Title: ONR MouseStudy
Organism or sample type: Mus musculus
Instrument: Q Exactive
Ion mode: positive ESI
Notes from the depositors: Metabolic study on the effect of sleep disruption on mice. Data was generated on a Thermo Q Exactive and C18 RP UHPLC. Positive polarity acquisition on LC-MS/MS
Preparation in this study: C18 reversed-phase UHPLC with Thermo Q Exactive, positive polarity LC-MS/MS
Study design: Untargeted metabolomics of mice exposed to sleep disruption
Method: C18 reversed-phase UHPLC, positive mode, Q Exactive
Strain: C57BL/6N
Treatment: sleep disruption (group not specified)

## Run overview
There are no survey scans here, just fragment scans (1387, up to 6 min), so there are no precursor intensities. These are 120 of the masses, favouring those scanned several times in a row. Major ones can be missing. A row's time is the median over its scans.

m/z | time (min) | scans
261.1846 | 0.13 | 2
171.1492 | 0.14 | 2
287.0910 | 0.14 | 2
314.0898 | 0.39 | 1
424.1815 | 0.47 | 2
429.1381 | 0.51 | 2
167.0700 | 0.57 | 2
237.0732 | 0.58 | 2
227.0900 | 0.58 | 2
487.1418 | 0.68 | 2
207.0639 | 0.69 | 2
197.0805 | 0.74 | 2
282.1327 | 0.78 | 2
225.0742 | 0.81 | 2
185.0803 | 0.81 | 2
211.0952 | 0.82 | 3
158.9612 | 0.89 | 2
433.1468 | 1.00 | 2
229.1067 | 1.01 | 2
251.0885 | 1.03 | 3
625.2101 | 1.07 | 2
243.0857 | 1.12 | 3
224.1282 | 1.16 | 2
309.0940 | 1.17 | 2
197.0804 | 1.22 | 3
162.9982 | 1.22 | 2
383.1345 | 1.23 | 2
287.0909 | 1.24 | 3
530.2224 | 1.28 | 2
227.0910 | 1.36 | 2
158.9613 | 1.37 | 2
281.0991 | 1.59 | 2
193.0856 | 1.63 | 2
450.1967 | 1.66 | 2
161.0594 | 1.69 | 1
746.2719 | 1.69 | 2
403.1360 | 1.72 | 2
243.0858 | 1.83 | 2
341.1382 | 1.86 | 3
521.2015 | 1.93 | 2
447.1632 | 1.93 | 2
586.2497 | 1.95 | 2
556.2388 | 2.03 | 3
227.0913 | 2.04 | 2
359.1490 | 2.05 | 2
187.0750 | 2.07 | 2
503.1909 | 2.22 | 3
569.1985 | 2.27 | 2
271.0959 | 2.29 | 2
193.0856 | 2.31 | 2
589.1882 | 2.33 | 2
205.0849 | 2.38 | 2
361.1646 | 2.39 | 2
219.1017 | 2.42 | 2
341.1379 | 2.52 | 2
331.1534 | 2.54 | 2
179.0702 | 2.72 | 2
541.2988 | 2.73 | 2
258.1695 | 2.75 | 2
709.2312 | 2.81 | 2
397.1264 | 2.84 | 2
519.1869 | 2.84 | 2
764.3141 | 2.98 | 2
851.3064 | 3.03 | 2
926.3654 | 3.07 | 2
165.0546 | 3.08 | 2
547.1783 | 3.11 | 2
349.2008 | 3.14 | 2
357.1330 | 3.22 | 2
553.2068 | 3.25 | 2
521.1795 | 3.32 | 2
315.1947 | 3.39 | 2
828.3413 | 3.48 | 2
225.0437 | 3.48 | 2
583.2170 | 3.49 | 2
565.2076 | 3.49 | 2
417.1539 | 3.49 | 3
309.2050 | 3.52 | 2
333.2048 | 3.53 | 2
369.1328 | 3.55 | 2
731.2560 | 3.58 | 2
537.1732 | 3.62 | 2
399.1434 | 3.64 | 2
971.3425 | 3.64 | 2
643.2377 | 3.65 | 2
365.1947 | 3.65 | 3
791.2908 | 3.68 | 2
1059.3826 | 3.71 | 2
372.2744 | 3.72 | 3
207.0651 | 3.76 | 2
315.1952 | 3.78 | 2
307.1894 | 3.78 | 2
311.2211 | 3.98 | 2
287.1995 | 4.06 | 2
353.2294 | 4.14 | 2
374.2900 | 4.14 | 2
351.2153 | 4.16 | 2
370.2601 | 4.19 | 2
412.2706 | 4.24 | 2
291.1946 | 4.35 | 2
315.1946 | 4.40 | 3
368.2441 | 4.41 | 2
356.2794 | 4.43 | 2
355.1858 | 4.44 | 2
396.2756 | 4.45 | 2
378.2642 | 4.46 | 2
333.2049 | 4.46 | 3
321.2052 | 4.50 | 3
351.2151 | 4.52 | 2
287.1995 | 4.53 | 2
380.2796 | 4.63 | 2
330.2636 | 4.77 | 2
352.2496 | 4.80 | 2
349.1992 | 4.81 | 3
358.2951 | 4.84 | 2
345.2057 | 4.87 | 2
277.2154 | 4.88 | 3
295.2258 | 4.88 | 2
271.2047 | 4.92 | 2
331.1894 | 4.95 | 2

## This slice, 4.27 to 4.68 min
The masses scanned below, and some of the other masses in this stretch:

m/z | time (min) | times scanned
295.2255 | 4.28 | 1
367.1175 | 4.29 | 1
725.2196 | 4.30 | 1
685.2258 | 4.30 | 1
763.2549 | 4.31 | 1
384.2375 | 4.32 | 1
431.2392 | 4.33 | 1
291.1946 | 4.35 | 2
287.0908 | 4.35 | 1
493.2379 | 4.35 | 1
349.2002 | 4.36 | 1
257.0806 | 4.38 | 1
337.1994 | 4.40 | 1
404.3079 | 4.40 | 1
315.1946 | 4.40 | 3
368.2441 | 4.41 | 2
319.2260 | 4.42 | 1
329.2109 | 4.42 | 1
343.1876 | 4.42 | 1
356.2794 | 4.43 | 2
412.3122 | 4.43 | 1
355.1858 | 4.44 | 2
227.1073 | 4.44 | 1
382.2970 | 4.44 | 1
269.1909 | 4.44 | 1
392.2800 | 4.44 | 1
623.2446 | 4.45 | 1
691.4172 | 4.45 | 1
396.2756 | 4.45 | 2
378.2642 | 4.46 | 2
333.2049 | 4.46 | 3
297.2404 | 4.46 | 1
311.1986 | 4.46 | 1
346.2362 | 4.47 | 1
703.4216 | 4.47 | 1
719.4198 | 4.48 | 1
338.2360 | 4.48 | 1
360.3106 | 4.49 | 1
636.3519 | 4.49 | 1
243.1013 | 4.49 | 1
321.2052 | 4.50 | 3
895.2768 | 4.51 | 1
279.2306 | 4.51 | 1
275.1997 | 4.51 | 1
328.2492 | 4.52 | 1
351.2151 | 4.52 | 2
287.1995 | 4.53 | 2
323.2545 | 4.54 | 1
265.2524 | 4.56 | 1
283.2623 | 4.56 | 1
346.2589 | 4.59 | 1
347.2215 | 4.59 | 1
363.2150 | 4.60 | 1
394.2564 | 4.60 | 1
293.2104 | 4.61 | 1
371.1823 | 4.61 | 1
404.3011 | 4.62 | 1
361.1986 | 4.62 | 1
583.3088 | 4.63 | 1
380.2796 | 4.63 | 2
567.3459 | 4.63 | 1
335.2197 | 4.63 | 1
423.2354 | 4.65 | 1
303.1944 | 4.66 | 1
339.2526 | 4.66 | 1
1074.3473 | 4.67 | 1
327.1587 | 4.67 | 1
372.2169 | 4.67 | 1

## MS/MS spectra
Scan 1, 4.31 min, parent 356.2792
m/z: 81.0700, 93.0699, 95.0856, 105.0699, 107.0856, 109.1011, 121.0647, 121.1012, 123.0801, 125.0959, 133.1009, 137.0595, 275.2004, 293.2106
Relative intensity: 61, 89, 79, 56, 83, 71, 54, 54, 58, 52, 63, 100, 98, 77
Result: Likely formula C20H34O4 ([M+NH4]+, ion C20H38NO4+). Confidence 0.89.
Annotated peaks:
- m/z 293.2106 C18H29O3+
- m/z 275.2004 C18H27O2+
- m/z 133.1009 C10H13+
- m/z 125.0959 C8H13O+
- m/z 123.0801 C8H11O+
- m/z 121.1012 C9H13+
- m/z 121.0647 C8H9O+
- m/z 109.1011 C8H13+
- m/z 107.0856 C8H11+
- m/z 105.0699 C8H9+
- m/z 95.0856 C7H11+
- m/z 93.0699 C7H9+
- m/z 81.0700 C6H9+

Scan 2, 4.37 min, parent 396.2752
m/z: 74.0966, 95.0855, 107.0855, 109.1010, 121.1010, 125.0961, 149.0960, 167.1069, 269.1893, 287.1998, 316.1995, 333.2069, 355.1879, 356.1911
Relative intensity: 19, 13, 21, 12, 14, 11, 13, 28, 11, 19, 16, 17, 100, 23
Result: Best ion formula, uncertain: C22H38NO5+. A better scan would help confirm this. Confidence 0.86.
Ranked candidates for C22H34O5 [M+NH4]+:
- CC(=O)OCC1=CC(=O)CC2C1(C)CCC(C)C2(C)CCC(C)CC(=O)O: 5%
- Pleuromutilin, C=CC1(C)CC(OC(=O)CO)C2(C)C(C)CCC3(CCC(=O)C32)C(C)C1O: 4%
- CC(=O)OCC1(O)CC23CCC4C(C)(C(=O)O)CCCC4(C)C2CCC1C3: 3%
- other: 88%
Annotated peaks:
- m/z 333.2069 C20H29O4+
- m/z 287.1998 C19H27O2+
- m/z 269.1893 C19H25O+
- m/z 167.1069 C10H15O2+
- m/z 149.0960 C10H13O+
- m/z 125.0961 C8H13O+
- m/z 121.1010 C9H13+
- m/z 109.1010 C8H13+
- m/z 107.0855 C8H11+
- m/z 95.0855 C7H11+

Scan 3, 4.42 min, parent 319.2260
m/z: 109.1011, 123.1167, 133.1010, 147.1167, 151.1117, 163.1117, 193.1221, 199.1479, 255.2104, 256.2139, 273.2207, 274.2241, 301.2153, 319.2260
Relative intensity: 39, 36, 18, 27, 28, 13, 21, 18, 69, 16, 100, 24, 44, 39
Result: The ion is C20H31O3+. Confidence 1.00.
Annotated peaks:
- m/z 319.2260 C20H31O3+ (precursor)
- m/z 301.2153 C20H29O2+ loss of H2O
- m/z 273.2207 C19H29O+ loss of CH2O2
- m/z 255.2104 C19H27+ loss of CH2O2 + H2O
- m/z 199.1479 C15H19+ loss of C5H12O3
- m/z 193.1221 C12H17O2+ loss of C8H14O
- m/z 163.1117 C11H15O+ loss of C9H16O2
- m/z 151.1117 C10H15O+ loss of C10H16O2
- m/z 147.1167 C11H15+ loss of C9H16O3
- m/z 133.1010 C10H13+ loss of C10H18O3
- m/z 123.1167 C9H15+ loss of C11H16O3
- m/z 109.1011 C8H13+

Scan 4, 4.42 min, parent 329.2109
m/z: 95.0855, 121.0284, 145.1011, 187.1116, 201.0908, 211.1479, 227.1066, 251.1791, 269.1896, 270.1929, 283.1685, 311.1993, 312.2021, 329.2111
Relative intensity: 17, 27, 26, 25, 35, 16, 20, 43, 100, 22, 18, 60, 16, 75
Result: The ion is C21H29O3+. Confidence 1.00.
Annotated peaks:
- m/z 329.2111 C21H29O3+ (precursor)
- m/z 311.1993 C21H27O2+ loss of H2O
- m/z 283.1685 C19H23O2+ loss of C2H6O
- m/z 269.1896 C19H25O+ loss of C2H4O2
- m/z 251.1791 C19H23+ loss of C2H6O3
- m/z 227.1066 C15H15O2+ loss of C6H14O
- m/z 211.1479 C16H19+ loss of C5H10O3
- m/z 201.0908 C13H13O2+ loss of C8H16O
- m/z 187.1116 C13H15O+ loss of C8H14O2
- m/z 145.1011 C11H13+ loss of C10H16O3
- m/z 121.0284 C7H5O2+
- m/z 95.0855 C7H11+

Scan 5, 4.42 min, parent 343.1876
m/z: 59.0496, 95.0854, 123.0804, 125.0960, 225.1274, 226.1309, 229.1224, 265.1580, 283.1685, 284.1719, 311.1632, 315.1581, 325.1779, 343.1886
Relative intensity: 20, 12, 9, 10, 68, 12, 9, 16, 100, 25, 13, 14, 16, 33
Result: The ion is C21H27O4+. Confidence 1.00. Likely class: Prenol lipids.
Annotated peaks:
- m/z 343.1886 C21H27O4+ (precursor)
- m/z 315.1581 C19H23O4+ loss of C2H4
- m/z 311.1632 C20H23O3+ loss of CH4O
- m/z 283.1685 C19H23O2+ loss of C2H4O2
- m/z 265.1580 C19H21O+ loss of C2H6O3
- m/z 229.1224 C15H17O2+ loss of C6H10O2
- m/z 225.1274 C16H17O+ loss of C5H10O3
- m/z 125.0960 C8H13O+
- m/z 123.0804 C8H11O+
- m/z 95.0854 C7H11+
- m/z 59.0496 C3H7O+

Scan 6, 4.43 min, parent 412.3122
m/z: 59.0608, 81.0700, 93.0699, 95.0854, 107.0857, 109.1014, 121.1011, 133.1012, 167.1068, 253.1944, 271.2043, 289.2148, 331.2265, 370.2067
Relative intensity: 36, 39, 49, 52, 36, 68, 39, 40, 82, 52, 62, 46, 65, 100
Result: By mass alone: 133.1012 C10H13+, 121.1011 C9H13+, 109.1014 C8H13+, 107.0857 C8H11+, 95.0854 C7H11+, 93.0699 C7H9+, 81.0700 C6H9+, 59.0608 C2H7N2+.

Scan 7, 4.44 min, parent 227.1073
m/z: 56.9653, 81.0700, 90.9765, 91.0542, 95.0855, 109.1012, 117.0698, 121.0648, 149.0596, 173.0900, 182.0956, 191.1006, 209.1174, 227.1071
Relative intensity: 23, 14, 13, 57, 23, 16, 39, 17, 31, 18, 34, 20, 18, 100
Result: The ion is C15H15O2+. A better scan would help confirm this.

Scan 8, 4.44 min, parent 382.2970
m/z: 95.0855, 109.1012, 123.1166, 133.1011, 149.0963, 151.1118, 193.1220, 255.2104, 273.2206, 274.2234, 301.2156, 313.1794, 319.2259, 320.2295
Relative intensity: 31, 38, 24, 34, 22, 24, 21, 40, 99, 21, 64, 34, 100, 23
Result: By mass alone: 151.1118 C10H15O+, 149.0963 C10H13O+, 133.1011 C10H13+, 123.1166 C9H15+, 109.1012 C8H13+, 95.0855 C7H11+.

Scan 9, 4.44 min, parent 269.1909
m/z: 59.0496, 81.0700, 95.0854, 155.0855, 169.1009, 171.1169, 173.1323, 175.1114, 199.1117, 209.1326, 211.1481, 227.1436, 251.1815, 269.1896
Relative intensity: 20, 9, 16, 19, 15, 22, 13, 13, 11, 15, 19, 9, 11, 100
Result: The ion is C19H25O+. Confidence 1.00.
Annotated peaks:
- m/z 269.1896 C19H25O+ (precursor)
- m/z 227.1436 C16H19O+ loss of C3H6
- m/z 211.1481 C16H19+ loss of C3H6O
- m/z 209.1326 C16H17+ loss of C3H8O
- m/z 199.1117 C14H15O+ loss of C5H10
- m/z 175.1114 C12H15O+ loss of C7H10
- m/z 173.1323 C13H17+ loss of C6H8O
- m/z 171.1169 C13H15+ loss of C6H10O
- m/z 169.1009 C13H13+ loss of C6H12O
- m/z 155.0855 C12H11+ loss of C7H14O
- m/z 95.0854 C7H11+ loss of C12H14O
- m/z 81.0700 C6H9+ loss of C13H16O
- m/z 59.0496 C3H7O+

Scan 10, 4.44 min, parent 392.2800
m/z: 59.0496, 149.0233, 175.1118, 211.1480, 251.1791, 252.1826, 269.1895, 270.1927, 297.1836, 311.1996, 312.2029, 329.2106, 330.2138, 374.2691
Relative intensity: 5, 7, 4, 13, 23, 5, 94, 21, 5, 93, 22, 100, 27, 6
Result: Likely formula C23H34O4 ([M+NH4]+, ion C23H38NO4+). Confidence 0.80.
Annotated peaks:
- m/z 374.2691 C23H36NO3+ loss of H2O
- m/z 329.2106 C21H29O3+
- m/z 311.1996 C21H27O2+
- m/z 297.1836 C20H25O2+
- m/z 211.1480 C16H19+
- m/z 149.0233 C8H5O3+
- m/z 59.0496 C3H7O+

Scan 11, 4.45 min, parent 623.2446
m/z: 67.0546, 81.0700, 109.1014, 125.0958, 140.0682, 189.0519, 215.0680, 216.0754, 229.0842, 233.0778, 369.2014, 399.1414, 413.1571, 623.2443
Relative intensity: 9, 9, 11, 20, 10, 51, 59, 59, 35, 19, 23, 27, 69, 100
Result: Best ion formula, uncertain: C32H40NaO11+. Confidence 0.59.
Annotated peaks:
- m/z 623.2443 C32H40NaO11+ (precursor)
- m/z 399.1414 C20H24NaO7+
- m/z 233.0778 C11H14NaO4+
- m/z 229.0842 C12H14NaO3+
- m/z 216.0754 C11H13NaO3+•
- m/z 215.0680 C11H12NaO3+
- m/z 189.0519 C9H10NaO3+
- m/z 125.0958 C8H13O+
- m/z 109.1014 C8H13+
- m/z 81.0700 C6H9+
- m/z 67.0546 C5H7+

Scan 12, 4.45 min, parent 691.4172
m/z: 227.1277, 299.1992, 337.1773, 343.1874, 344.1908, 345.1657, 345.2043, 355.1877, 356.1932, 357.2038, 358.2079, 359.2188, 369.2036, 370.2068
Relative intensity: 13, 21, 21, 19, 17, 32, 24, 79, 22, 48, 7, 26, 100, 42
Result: No confident match or formula.

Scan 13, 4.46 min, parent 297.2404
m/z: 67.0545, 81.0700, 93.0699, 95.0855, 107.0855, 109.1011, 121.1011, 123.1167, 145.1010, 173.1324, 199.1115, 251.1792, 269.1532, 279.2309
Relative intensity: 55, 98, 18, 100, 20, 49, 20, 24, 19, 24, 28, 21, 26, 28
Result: A weak lead: FA 18:1;O2, C18H34O4, [M+H-H2O]+. Confidence 0.54.
Annotated peaks:
- m/z 279.2309 C18H31O2+ loss of H2O
- m/z 145.1010 C11H13+
- m/z 123.1167 C9H15+ loss of C9H18O3
- m/z 121.1011 C9H13+ loss of C9H20O3
- m/z 109.1011 C8H13+ loss of C10H20O3
- m/z 107.0855 C8H11+ loss of C10H22O3
- m/z 95.0855 C7H11+
- m/z 93.0699 C7H9+
- m/z 81.0700 C6H9+
- m/z 67.0545 C5H7+

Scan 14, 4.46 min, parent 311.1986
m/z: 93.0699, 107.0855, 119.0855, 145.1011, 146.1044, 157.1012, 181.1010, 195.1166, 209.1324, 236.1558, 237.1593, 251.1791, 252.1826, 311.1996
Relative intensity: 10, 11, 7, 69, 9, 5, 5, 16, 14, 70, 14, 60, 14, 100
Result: The ion is C21H27O2+. Confidence 1.00.
Ranked candidates:
- Methyl 7,15-dihydroxydehydroabietate, COC(=O)C1(C)CCCC2(C)c3ccc(C(C)(C)O)cc3C(O)CC12 as [M+H-2H2O]+: 20%
- COC(=O)C1(C)CCCC2(C)C1=CC(O)c1cc(C(C)C)ccc12 as [M+H-H2O]+: 17%
- other: 63%
Annotated peaks:
- m/z 311.1996 C21H27O2+ (precursor)
- m/z 251.1791 C19H23+ loss of C2H4O2
- m/z 236.1558 C18H20+•
- m/z 209.1324 C16H17+ loss of C5H10O2
- m/z 195.1166 C15H15+ loss of C6H12O2
- m/z 181.1010 C14H13+ loss of C7H14O2
- m/z 157.1012 C12H13+ loss of C9H14O2
- m/z 145.1011 C11H13+ loss of C10H14O2
- m/z 119.0855 C9H11+ loss of C12H16O2
- m/z 107.0855 C8H11+
- m/z 93.0699 C7H9+

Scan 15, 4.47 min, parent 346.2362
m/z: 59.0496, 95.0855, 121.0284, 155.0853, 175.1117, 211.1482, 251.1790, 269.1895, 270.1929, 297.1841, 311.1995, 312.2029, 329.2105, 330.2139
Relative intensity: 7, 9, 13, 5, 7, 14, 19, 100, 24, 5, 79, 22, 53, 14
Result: Likely formula C21H28O3 ([M+NH4]+, ion C21H32NO3+). Confidence 0.96.
Annotated peaks:
- m/z 329.2105 C21H29O3+ loss of NH3
- m/z 311.1995 C21H27O2+ loss of H2O + NH3
- m/z 297.1841 C20H25O2+
- m/z 269.1895 C19H25O+ loss of C2H7NO2
- m/z 251.1790 C19H23+
- m/z 211.1482 C16H19+ loss of C5H13NO3
- m/z 175.1117 C12H15O+ loss of C9H17NO2
- m/z 155.0853 C12H11+ loss of C9H21NO3
- m/z 121.0284 C7H5O2+
- m/z 95.0855 C7H11+
- m/z 59.0496 C3H7O+

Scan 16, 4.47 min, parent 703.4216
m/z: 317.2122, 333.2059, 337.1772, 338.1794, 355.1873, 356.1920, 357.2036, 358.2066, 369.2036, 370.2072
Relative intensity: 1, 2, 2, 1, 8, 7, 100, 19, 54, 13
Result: Not annotated.

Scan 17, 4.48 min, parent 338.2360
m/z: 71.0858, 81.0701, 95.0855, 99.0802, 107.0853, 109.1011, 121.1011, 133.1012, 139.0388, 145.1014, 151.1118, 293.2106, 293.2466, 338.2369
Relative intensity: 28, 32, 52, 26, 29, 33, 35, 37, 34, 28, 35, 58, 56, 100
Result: By mass alone: 145.1014 C11H13+, 133.1012 C10H13+, 121.1011 C9H13+, 109.1011 C8H13+, 107.0853 C8H11+, 95.0855 C7H11+, 81.0701 C6H9+, 71.0858 C5H11+.

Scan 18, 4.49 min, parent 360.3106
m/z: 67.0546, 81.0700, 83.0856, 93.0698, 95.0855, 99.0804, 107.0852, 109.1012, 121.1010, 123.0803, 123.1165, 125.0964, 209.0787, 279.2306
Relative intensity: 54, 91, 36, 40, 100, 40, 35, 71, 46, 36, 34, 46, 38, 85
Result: Likely formula C20H38O4 ([M+NH4]+, ion C20H42NO4+). Confidence 0.82.
Annotated peaks:
- m/z 279.2306 C18H31O2+
- m/z 125.0964 C8H13O+
- m/z 123.1165 C9H15+
- m/z 123.0803 C8H11O+
- m/z 121.1010 C9H13+
- m/z 109.1012 C8H13+
- m/z 107.0852 C8H11+
- m/z 99.0804 C6H11O+
- m/z 95.0855 C7H11+
- m/z 93.0698 C7H9+
- m/z 83.0856 C6H11+
- m/z 81.0700 C6H9+
- m/z 67.0546 C5H7+

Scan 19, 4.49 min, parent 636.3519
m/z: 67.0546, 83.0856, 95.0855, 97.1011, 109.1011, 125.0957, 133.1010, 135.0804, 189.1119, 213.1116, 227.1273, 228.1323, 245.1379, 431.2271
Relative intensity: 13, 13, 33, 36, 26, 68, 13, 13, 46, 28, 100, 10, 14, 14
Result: By mass alone: 135.0804 C9H11O+, 133.1010 C10H13+, 109.1011 C8H13+, 97.1011 C7H13+, 95.0855 C7H11+, 83.0856 C6H11+, 67.0546 C5H7+. Candidate ion formulas, none certain: C37H50NO8+ 0.34.

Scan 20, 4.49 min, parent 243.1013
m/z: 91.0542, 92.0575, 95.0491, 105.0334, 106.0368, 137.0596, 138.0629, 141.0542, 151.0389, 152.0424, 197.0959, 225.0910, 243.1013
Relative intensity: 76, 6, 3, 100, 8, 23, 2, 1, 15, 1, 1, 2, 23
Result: The ion is C15H15O3+. Confidence 1.00.
Annotated peaks:
- m/z 243.1013 C15H15O3+ (precursor)
- m/z 151.0389 C8H7O3+ loss of C7H8
- m/z 105.0334 C7H5O+ loss of C8H10O2
- m/z 91.0542 C7H7+ loss of C8H8O3

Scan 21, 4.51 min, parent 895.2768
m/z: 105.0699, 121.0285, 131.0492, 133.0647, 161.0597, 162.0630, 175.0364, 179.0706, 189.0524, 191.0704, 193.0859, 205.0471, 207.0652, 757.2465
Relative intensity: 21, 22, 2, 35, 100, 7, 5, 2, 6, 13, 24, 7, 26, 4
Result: Likely formula C46H48O17 ([M+Na]+, ion C46H48NaO17+). Confidence 0.86.
Annotated peaks:
- m/z 207.0652 C11H11O4+
- m/z 205.0471 C9H10NaO4+
- m/z 193.0859 C11H13O3+
- m/z 191.0704 C11H11O3+
- m/z 189.0524 C9H10NaO3+
- m/z 175.0364 C8H8NaO3+
- m/z 161.0597 C10H9O2+
- m/z 133.0647 C9H9O+
- m/z 121.0285 C7H5O2+
- m/z 105.0699 C8H9+

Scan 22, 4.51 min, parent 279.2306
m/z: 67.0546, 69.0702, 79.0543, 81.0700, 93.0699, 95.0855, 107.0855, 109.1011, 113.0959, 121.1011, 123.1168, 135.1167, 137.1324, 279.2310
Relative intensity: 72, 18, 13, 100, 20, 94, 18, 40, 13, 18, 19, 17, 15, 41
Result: Elutes with scan 13, and together they fit one molecule, C18H34O4, as [M+H-H2O]+ there and [M+H-2H2O]+ here. That would make the ion C18H31O2+.
Annotated peaks:
- m/z 279.2310 C18H31O2+ (precursor)
- m/z 137.1324 C10H17+ loss of C8H14O2
- m/z 135.1167 C10H15+ loss of C8H16O2
- m/z 123.1168 C9H15+ loss of C9H16O2
- m/z 121.1011 C9H13+ loss of C9H18O2
- m/z 113.0959 C7H13O+ loss of C11H18O
- m/z 109.1011 C8H13+ loss of C10H18O2
- m/z 107.0855 C8H11+ loss of C10H20O2
- m/z 95.0855 C7H11+ loss of C11H20O2
- m/z 93.0699 C7H9+ loss of C11H22O2
- m/z 81.0700 C6H9+ loss of C12H22O2
- m/z 79.0543 C6H7+
- m/z 69.0702 C5H9+
- m/z 67.0546 C5H7+

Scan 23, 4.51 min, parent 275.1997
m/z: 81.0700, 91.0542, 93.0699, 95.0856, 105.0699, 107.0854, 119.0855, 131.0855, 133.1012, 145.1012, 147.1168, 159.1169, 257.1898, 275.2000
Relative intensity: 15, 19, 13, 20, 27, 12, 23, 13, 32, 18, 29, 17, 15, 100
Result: The ion is C18H27O2+. Confidence 1.00.
Annotated peaks:
- m/z 275.2000 C18H27O2+ (precursor)
- m/z 257.1898 C18H25O+ loss of H2O
- m/z 159.1169 C12H15+ loss of C6H12O2
- m/z 147.1168 C11H15+ loss of C7H12O2
- m/z 145.1012 C11H13+ loss of C7H14O2
- m/z 133.1012 C10H13+ loss of C8H14O2
- m/z 131.0855 C10H11+ loss of C8H16O2
- m/z 119.0855 C9H11+ loss of C9H16O2
- m/z 107.0854 C8H11+ loss of C10H16O2
- m/z 105.0699 C8H9+ loss of C10H18O2
- m/z 95.0856 C7H11+ loss of C11H16O2
- m/z 93.0699 C7H9+ loss of C11H18O2
- m/z 91.0542 C7H7+ loss of C11H20O2
- m/z 81.0700 C6H9+ loss of C12H18O2

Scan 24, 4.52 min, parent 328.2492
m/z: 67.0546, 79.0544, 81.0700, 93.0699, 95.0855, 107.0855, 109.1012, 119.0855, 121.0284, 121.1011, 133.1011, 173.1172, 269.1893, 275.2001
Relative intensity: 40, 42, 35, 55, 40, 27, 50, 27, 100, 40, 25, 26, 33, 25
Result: Likely formula C18H30O4 ([M+NH4]+, ion C18H34NO4+). Confidence 0.93.
Annotated peaks:
- m/z 275.2001 C18H27O2+ loss of 2 H2O + NH3
- m/z 173.1172 C9H17O3+ loss of C9H17NO
- m/z 133.1011 C10H13+
- m/z 121.1011 C9H13+
- m/z 121.0284 C7H5O2+
- m/z 119.0855 C9H11+
- m/z 109.1012 C8H13+
- m/z 107.0855 C8H11+
- m/z 95.0855 C7H11+
- m/z 93.0699 C7H9+
- m/z 81.0700 C6H9+
- m/z 79.0544 C6H7+
- m/z 67.0546 C5H7+

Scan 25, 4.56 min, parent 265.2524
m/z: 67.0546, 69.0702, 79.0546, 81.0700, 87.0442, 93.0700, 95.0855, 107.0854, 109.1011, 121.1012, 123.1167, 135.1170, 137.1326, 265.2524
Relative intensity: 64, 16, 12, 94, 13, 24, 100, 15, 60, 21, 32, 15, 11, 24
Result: The ion is C18H33O+. Confidence 1.00.
Annotated peaks:
- m/z 265.2524 C18H33O+ (precursor)
- m/z 137.1326 C10H17+ loss of C8H16O
- m/z 135.1170 C10H15+ loss of C8H18O
- m/z 123.1167 C9H15+ loss of C9H18O
- m/z 121.1012 C9H13+ loss of C9H20O
- m/z 109.1011 C8H13+ loss of C10H20O
- m/z 107.0854 C8H11+ loss of C10H22O
- m/z 95.0855 C7H11+ loss of C11H22O
- m/z 93.0700 C7H9+ loss of C11H24O
- m/z 81.0700 C6H9+ loss of C12H24O
- m/z 79.0546 C6H7+ loss of C12H26O
- m/z 69.0702 C5H9+ loss of C13H24O
- m/z 67.0546 C5H7+ loss of C13H26O

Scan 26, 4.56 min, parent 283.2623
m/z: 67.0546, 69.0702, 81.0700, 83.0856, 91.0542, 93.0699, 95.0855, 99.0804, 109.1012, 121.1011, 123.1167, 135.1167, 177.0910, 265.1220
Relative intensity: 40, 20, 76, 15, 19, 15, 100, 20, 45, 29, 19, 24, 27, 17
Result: Likely formula C18H34O2 ([M+H]+, ion C18H35O2+). Confidence 0.84.
Annotated peaks:
- m/z 135.1167 C10H15+
- m/z 123.1167 C9H15+ loss of C9H20O2
- m/z 121.1011 C9H13+
- m/z 109.1012 C8H13+ loss of C10H22O2
- m/z 99.0804 C6H11O+ loss of C12H24O
- m/z 95.0855 C7H11+ loss of C11H24O2
- m/z 93.0699 C7H9+
- m/z 91.0542 C7H7+
- m/z 83.0856 C6H11+
- m/z 81.0700 C6H9+
- m/z 69.0702 C5H9+
- m/z 67.0546 C5H7+

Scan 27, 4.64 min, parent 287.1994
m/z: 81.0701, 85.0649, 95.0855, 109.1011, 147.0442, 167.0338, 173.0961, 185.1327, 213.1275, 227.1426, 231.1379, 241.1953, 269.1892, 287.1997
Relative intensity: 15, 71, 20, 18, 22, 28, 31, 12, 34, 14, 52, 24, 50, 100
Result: The ion is C19H27O2+. Confidence 0.99.
Annotated peaks:
- m/z 287.1997 C19H27O2+ (precursor)
- m/z 269.1892 C19H25O+ loss of H2O
- m/z 241.1953 C18H25+ loss of CH2O2
- m/z 231.1379 C15H19O2+ loss of C4H8
- m/z 227.1426 C16H19O+ loss of C3H8O
- m/z 213.1275 C15H17O+ loss of C4H10O
- m/z 185.1327 C14H17+ loss of C5H10O2
- m/z 173.0961 C12H13O+ loss of C7H14O
- m/z 147.0442 C9H7O2+ loss of C10H20
- m/z 109.1011 C8H13+ loss of C11H14O2
- m/z 95.0855 C7H11+ loss of C12H16O2
- m/z 85.0649 C5H9O+
- m/z 81.0701 C6H9+

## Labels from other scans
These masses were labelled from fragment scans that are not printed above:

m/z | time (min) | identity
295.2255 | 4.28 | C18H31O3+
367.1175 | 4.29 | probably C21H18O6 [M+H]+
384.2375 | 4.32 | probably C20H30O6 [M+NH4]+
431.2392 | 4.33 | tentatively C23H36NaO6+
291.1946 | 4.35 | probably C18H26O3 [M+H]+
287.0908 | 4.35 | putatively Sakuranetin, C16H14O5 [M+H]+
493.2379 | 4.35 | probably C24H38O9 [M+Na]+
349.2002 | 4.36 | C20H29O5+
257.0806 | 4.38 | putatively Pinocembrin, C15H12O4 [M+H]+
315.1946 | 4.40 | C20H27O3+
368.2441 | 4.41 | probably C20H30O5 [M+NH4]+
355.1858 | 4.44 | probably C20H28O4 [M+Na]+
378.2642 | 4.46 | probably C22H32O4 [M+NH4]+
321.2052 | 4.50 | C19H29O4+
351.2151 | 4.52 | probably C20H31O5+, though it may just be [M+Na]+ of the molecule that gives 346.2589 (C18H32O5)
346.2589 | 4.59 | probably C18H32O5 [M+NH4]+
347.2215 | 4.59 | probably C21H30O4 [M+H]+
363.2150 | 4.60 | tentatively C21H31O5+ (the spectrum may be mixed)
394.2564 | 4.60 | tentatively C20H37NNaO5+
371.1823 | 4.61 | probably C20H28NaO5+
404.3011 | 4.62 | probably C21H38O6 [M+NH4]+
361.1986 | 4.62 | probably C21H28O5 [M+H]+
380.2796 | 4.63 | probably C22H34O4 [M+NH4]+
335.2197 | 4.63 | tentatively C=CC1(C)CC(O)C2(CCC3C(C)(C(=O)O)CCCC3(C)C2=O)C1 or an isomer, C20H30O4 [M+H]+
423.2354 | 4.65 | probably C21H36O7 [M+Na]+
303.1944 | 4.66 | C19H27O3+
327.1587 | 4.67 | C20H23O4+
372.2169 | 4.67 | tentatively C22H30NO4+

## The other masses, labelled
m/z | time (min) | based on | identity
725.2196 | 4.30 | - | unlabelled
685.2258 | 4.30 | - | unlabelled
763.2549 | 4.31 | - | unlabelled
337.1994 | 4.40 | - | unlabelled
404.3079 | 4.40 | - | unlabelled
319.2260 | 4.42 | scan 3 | C20H31O3+
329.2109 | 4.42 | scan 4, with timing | probably [M+H]+ of the molecule that gives 346.2362 (C21H28O3)
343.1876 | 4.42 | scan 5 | C21H27O4+
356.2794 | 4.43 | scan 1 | probably C20H34O4 [M+NH4]+
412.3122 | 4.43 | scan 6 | unlabelled
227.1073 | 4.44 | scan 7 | probably C15H15O2+
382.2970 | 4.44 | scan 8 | unlabelled
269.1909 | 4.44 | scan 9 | C19H25O+
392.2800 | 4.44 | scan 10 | probably C23H34O4 [M+NH4]+
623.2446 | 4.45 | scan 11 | tentatively C32H40NaO11+
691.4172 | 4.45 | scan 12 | unlabelled
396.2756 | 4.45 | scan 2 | tentatively C22H38NO5+
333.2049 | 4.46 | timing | probably [M+H]+ of the molecule that gives 355.1858 (C20H28O4)
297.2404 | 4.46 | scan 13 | tentatively FA 18:1;O2, C18H34O4 [M+H-H2O]+
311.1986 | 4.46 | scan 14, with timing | probably [M+H-H2O]+ of the molecule that gives 346.2362 (C21H28O3)
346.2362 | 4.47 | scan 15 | probably C21H28O3 [M+NH4]+
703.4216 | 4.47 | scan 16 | unlabelled
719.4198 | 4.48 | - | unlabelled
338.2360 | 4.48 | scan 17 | unlabelled
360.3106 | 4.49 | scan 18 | probably C20H38O4 [M+NH4]+
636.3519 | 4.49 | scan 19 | unlabelled
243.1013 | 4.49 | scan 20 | C15H15O3+
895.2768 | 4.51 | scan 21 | probably C46H48O17 [M+Na]+
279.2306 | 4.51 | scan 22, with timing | probably [M+H-2H2O]+ of the molecule that gives 297.2404 (tentatively FA 18:1;O2)
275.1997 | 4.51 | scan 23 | C18H27O2+
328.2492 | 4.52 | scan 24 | probably C18H30O4 [M+NH4]+
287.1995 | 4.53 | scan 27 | C19H27O2+
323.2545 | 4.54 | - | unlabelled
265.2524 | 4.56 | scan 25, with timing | probably [M+H-H2O]+ of the molecule that gives 283.2623 (C18H34O2)
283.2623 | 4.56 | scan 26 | probably C18H34O2 [M+H]+
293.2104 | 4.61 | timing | probably [M+H-2H2O]+ of the molecule that gives 346.2589 (C18H32O5)
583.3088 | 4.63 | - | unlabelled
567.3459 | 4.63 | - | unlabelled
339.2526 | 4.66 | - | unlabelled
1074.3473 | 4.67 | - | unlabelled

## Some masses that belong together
- At 4.44 min, 2 masses probably come from one molecule, C20H28O4: 355.1858 [M+Na]+ and 333.2049 [M+H]+.
- At 4.46 min, 2 masses probably come from one molecule, tentatively FA 18:1;O2 (C18H34O4): 297.2404 [M+H-H2O]+ and 279.2306 [M+H-2H2O]+.
- At 4.47 min, 3 masses probably come from one molecule, C21H28O3: 346.2362 [M+NH4]+, 329.2109 [M+H]+ and 311.1986 [M+H-H2O]+.
- At 4.56 min, 2 masses probably come from one molecule, C18H34O2: 283.2623 [M+H]+ and 265.2524 [M+H-H2O]+.
- At 4.59 min, 2 masses probably come from one molecule, C18H32O5: 346.2589 [M+NH4]+ and 293.2104 [M+H-2H2O]+.